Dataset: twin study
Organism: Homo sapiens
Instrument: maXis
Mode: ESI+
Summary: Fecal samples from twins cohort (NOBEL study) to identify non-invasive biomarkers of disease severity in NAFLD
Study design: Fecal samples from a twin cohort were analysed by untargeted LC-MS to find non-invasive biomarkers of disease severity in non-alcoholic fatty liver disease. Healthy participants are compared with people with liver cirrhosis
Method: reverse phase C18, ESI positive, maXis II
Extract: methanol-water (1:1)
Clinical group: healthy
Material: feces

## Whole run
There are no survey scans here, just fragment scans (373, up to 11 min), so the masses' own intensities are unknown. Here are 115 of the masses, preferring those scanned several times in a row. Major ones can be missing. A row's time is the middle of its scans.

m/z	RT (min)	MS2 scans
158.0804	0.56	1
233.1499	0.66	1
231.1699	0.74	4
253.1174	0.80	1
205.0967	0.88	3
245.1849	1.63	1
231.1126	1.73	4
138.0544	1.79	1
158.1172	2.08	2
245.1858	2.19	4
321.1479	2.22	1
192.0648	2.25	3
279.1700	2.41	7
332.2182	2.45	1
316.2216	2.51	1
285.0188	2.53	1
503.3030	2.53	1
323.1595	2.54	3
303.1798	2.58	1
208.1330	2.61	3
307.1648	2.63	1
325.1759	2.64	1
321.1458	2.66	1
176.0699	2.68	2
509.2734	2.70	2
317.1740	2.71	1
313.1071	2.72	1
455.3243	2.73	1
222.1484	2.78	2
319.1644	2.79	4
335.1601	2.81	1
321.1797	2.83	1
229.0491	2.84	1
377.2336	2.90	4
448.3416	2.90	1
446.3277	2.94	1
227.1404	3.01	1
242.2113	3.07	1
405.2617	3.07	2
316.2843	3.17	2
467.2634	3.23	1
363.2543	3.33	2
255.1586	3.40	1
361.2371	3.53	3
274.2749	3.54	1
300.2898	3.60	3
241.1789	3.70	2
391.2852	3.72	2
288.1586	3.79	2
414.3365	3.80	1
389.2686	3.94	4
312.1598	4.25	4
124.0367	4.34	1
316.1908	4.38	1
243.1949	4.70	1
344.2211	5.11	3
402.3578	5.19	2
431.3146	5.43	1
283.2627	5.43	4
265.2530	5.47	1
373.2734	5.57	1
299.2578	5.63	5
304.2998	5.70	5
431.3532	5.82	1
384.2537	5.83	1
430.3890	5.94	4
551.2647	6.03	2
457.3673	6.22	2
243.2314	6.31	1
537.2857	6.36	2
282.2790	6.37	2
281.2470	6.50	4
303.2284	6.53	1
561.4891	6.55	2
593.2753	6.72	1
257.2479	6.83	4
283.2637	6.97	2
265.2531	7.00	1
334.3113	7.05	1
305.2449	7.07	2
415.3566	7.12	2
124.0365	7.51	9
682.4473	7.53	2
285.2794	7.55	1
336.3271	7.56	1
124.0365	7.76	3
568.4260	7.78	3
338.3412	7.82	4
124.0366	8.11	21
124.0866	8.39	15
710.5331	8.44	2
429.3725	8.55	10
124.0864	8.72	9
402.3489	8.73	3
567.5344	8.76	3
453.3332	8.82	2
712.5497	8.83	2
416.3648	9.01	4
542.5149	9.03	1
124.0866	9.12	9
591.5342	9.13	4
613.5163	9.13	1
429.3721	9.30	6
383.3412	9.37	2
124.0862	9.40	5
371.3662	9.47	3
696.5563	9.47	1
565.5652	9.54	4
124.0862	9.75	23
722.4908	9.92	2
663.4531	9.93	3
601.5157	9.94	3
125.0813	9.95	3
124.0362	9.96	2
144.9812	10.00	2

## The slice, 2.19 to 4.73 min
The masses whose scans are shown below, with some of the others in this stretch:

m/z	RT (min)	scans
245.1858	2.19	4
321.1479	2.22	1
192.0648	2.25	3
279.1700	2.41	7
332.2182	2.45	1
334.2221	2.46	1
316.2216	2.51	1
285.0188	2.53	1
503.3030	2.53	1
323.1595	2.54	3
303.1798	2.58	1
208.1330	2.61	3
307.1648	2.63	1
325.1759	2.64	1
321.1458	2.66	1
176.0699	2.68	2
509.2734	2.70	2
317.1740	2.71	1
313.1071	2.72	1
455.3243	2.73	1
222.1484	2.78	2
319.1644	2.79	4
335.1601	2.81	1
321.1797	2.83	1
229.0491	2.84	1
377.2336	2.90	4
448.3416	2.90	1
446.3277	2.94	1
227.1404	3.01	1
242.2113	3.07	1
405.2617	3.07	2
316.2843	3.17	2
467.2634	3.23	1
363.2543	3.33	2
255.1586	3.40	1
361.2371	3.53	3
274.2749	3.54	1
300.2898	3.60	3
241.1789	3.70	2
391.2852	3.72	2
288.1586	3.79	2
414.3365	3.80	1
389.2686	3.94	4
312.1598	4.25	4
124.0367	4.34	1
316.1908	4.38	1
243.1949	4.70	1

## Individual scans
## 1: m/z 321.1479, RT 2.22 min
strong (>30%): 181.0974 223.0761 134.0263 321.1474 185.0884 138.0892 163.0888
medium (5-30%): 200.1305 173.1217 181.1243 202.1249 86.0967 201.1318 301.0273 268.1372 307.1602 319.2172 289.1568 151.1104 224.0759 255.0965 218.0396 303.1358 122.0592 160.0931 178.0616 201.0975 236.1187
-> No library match. No formula scored well. Neutral losses: H2O to 303.1358. Fragments with one fitting formula: 86.0967 C5H12N+.

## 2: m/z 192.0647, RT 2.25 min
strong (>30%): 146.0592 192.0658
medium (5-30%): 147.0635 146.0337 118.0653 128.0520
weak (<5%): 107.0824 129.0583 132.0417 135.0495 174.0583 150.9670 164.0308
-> Likely (2-oxo-2,3-dihydro-1H-indol-3-yl)acetic acid, O=C(O)CC1C(O)=Nc2ccccc21 (C10H9NO3, [M+H]+). Likely class: Indoles and derivatives. This scan alone may not settle the call.
Peak assignments:
- 118.0653 C8H8N+
- 146.0592 C9H8NO+
- 192.0658 precursor
Ranked candidates for C10H9NO3 [M+H]+:
- (2-oxo-2,3-dihydro-1H-indol-3-yl)acetic acid, O=C(O)CC1C(O)=Nc2ccccc21 (0.82)
- none of these (0.18)

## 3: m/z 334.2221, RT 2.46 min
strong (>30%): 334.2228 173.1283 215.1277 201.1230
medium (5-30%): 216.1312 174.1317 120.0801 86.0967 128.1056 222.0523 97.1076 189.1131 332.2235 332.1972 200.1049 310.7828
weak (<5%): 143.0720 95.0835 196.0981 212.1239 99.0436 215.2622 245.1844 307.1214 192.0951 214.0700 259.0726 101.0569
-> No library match. No formula scored well. Fragments with one fitting formula: 120.0801 C8H10N+, 86.0967 C5H12N+.

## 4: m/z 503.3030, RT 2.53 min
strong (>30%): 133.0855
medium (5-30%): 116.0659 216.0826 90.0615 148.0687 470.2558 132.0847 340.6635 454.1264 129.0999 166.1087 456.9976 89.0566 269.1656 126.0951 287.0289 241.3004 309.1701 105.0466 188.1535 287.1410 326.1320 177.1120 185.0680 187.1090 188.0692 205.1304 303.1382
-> The ion is C22H47O12+. This scan alone may not settle the call. Much of the strong signal is not assigned to this ion.

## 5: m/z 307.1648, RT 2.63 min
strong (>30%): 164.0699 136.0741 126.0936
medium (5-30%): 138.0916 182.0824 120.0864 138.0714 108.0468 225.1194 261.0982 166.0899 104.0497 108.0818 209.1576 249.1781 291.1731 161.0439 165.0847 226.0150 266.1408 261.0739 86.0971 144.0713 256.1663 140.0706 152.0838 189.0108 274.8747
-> Tentative composition C16H23N2O4+.
Peak assignments:
- 86.0971 C5H12N+
- 104.0497 C7H6N+
- 138.0916 C8H12NO+
- 140.0706 C7H10NO2+
- 164.0699 C9H10NO2+

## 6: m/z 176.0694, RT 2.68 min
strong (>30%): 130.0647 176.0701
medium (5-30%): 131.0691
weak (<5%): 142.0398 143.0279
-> Tentatively Indole-3-acetic acid, O=C(O)Cc1c[nH]c2ccccc12 (C10H9NO2, [M+H]+). This scan alone may not settle the call.
Peak assignments:
- 130.0647 C9H8N+
- 176.0701 precursor
Ranked candidates for C10H9NO2 [M+H]+:
- Indole-3-acetic acid, O=C(O)Cc1c[nH]c2ccccc12 (0.65)
- none of these (0.35)

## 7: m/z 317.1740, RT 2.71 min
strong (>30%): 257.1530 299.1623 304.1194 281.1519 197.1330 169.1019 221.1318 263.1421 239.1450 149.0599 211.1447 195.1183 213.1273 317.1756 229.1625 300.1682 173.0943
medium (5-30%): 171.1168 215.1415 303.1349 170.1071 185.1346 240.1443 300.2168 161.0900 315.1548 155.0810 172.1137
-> The ion is C19H25O4+.

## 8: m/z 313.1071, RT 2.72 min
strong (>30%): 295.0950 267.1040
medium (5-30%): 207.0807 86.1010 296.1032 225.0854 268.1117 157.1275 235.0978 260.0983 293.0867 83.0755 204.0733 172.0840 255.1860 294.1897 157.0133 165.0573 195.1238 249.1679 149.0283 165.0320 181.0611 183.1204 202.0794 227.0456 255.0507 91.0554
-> Ion C18H17O5+, likely [M+H]+ of C18H16O5; structure open.

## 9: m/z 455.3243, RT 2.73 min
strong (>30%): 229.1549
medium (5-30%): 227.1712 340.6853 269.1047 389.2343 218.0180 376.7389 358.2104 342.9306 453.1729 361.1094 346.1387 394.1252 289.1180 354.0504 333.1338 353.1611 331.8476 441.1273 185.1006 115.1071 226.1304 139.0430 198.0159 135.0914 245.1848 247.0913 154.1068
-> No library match. No formula scored well. Fragments with one fitting formula: 135.0914 C8H11N2+.

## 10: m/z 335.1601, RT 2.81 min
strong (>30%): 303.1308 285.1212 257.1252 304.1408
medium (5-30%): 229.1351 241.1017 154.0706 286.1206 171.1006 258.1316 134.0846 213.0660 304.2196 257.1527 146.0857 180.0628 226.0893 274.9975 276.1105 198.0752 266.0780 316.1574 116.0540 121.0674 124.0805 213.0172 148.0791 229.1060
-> Ion C17H23N2O5+, likely [M+H]+ of C17H22N2O5; structure open. This scan alone may not settle the call.
Peak assignments:
- 154.0706 C4H12NO5+
- 171.1006 C9H15O3+
- 198.0752 C9H12NO4+
- 229.1060 C11H17O5+
- 257.1252 C12H19NO5+•
- 258.1316 C12H20NO5+
- 276.1105 C14H16N2O4+•
- 285.1212 C16H17N2O3+
- 303.1308 C16H19N2O4+
- 304.1408 C16H20N2O4+•

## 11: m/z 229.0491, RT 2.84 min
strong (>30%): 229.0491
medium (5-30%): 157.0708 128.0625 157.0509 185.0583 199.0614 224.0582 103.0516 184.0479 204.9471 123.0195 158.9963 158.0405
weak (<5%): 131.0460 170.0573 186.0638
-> Tentative composition C13H9O4+.

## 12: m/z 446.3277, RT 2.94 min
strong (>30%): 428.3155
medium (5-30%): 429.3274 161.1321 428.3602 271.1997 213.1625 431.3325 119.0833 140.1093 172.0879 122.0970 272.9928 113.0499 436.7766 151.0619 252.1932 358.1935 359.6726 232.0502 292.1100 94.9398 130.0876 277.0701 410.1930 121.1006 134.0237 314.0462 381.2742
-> Tentative composition C27H44NO4+.
Peak assignments:
- 121.1006 C9H13+
- 122.0970 C8H12N+
- 134.0237 C7H4NO2+
- 161.1321 C12H17+
- 213.1625 C16H21+
- 252.1932 C15H26NO2+
- 428.3155 C27H42NO3+

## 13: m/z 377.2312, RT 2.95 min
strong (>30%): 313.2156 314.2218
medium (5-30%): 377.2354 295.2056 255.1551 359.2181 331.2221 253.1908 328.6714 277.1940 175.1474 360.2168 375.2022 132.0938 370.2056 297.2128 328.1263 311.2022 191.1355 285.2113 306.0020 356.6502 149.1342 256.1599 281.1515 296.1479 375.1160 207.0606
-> Ion C22H33O5+, likely [M+H]+ of C22H32O5; structure open.
Peak assignments:
- 175.1474 C13H19+
- 277.1940 C21H25+
- 281.1515 C19H21O2+
- 295.2056 C21H27O+
- 313.2156 C21H29O2+
- 359.2181 C22H31O4+
- 377.2354 precursor

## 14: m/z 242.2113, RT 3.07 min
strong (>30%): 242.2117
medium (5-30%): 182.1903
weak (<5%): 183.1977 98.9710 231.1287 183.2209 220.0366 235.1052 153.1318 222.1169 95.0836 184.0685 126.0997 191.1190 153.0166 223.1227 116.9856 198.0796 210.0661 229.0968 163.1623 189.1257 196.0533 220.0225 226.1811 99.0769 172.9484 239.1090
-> Ion C14H28NO2+, likely [M+H]+ of C14H27NO2; structure open.
Peak assignments:
- 182.1903 C12H24N+
- 242.2117 precursor

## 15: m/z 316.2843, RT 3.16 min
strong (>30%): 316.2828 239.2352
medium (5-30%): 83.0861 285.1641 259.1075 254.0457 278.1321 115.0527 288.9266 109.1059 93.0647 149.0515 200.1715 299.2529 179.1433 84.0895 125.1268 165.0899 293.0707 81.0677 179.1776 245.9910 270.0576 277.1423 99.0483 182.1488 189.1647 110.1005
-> The ion is C18H38NO3+.

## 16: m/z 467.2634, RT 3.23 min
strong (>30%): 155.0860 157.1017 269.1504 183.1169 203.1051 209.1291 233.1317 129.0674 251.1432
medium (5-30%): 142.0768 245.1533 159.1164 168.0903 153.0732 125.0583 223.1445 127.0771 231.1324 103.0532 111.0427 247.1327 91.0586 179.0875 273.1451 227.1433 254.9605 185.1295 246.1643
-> Ion C25H39O8+, likely [M+H]+ of C25H38O8; structure open.
Peak assignments:
- 103.0532 C8H7+
- 111.0427 C6H7O2+
- 125.0583 C7H9O2+
- 142.0768 C11H10+•
- 155.0860 C12H11+
- 157.1017 C12H13+
- 159.1164 C12H15+
- 183.1169 C14H15+
- 203.1051 C13H15O2+
- 227.1433 C16H19O+
- 233.1317 C18H17+
- 245.1533 C16H21O2+
- 247.1327 C15H19O3+
- 251.1432 C18H19O+
Ranked candidates for C25H38O8 [M+H]+:
- COCC(C)(COC)C(=O)OC1CC(O)C=C2C=CC(C)C(CCC3CC(O)CC(=O)O3)C21 (0.18)
- CCC(C)(C)C(=O)OC1CC(C(=O)O)C=C2C=CC(C)C(CCC(O)CC(O)CC(=O)O)C21 (0.06)
- CCC(C)C(=O)OC1CC(O)C=C2C=CC(C)C(CCC(O)CC(CC(=O)O)OC(C)=O)C21 (in silico) (0.05)
- none of these (0.71)

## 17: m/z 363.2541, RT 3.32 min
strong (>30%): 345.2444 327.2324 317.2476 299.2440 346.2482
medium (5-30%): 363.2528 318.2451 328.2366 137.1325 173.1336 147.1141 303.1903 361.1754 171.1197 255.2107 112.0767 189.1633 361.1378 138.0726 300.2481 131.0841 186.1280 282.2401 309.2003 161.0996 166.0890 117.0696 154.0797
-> The ion is C22H35O4+.

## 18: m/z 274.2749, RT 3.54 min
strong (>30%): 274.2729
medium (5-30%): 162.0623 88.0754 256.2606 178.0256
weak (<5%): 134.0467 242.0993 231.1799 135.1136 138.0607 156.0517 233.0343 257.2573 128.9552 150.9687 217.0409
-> Tentative composition C16H36NO2+.

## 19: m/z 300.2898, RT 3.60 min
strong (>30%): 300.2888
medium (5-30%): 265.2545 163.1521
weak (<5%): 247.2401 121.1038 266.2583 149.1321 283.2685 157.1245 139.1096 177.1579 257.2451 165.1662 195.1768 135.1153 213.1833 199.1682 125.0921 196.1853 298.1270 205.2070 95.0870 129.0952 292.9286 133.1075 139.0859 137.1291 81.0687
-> The ion is C18H38NO2+.

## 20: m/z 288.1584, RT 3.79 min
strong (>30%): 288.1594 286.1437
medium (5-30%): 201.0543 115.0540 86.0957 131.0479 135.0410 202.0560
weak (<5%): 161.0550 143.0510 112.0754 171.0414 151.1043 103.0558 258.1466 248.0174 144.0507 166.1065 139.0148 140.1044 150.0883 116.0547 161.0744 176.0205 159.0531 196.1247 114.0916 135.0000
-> Ion C17H22NO3+, likely [M+H]+ of C17H21NO3; structure open.

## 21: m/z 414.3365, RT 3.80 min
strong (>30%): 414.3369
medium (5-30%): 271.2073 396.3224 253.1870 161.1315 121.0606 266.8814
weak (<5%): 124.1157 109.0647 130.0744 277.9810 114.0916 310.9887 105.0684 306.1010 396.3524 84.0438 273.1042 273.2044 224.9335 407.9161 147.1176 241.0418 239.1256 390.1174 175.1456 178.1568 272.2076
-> The ion is C27H44NO2+.

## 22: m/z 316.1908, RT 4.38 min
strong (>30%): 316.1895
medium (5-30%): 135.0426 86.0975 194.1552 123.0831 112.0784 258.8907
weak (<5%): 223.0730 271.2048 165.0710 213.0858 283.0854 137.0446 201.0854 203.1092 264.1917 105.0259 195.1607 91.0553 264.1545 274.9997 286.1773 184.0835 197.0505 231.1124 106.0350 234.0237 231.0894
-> [M+H]+ of C19H25NO3; a weak lead is piperettine, O=C(CCCCC=Cc1ccc2c(c1)OCO2)N1CCCCC1 or something close to it.

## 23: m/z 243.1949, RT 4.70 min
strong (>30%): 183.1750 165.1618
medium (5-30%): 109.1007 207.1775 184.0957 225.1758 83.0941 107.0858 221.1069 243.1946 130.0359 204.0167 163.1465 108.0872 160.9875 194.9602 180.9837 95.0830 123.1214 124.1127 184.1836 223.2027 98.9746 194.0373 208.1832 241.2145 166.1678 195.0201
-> Ion C14H27O3+, likely [M+H]+ of C14H26O3; structure open.

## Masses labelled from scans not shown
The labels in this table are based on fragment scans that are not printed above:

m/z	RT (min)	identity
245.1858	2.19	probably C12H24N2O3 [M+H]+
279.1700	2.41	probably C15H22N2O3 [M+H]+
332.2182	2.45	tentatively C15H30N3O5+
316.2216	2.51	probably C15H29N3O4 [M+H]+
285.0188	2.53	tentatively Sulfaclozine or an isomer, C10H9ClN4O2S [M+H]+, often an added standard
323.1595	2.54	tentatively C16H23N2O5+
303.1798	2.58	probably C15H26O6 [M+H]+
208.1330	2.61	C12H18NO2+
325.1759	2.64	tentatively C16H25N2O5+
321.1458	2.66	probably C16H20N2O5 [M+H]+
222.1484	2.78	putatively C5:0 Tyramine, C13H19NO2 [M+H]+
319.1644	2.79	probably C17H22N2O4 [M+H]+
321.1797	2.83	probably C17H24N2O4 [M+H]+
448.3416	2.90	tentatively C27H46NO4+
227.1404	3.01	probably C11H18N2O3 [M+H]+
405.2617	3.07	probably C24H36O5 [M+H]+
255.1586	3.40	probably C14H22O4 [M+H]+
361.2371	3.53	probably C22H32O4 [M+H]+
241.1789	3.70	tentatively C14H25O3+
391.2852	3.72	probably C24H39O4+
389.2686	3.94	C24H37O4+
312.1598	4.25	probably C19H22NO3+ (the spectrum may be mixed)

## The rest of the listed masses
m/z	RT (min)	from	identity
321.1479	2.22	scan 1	unknown
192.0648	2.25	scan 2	likely (2-oxo-2,3-dihydro-1H-indol-3-yl)acetic acid, C10H9NO3 [M+H]+
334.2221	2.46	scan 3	unknown
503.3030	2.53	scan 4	probably C22H47O12+ (the spectrum may be mixed)
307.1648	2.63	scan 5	tentatively C16H23N2O4+
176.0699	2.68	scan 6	tentatively Indole-3-acetic acid, C10H9NO2 [M+H]+
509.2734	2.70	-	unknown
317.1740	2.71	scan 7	probably C19H25O4+
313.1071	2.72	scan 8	probably C18H16O5 [M+H]+
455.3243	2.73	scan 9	unknown
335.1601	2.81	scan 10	probably C17H22N2O5 [M+H]+
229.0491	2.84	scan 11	tentatively C13H9O4+
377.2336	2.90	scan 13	probably C22H32O5 [M+H]+
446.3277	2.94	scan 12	tentatively C27H44NO4+
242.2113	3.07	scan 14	probably C14H27NO2 [M+H]+
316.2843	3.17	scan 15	probably C18H38NO3+
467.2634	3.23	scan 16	probably C25H38O8 [M+H]+
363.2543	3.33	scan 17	probably C22H35O4+
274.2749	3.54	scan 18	tentatively C16H36NO2+
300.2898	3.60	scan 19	probably C18H38NO2+
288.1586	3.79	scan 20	probably C17H21NO3 [M+H]+
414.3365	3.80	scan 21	probably C27H44NO2+
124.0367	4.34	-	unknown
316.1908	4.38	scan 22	tentatively piperettine or an isomer, C19H25NO3 [M+H]+
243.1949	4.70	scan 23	probably C14H26O3 [M+H]+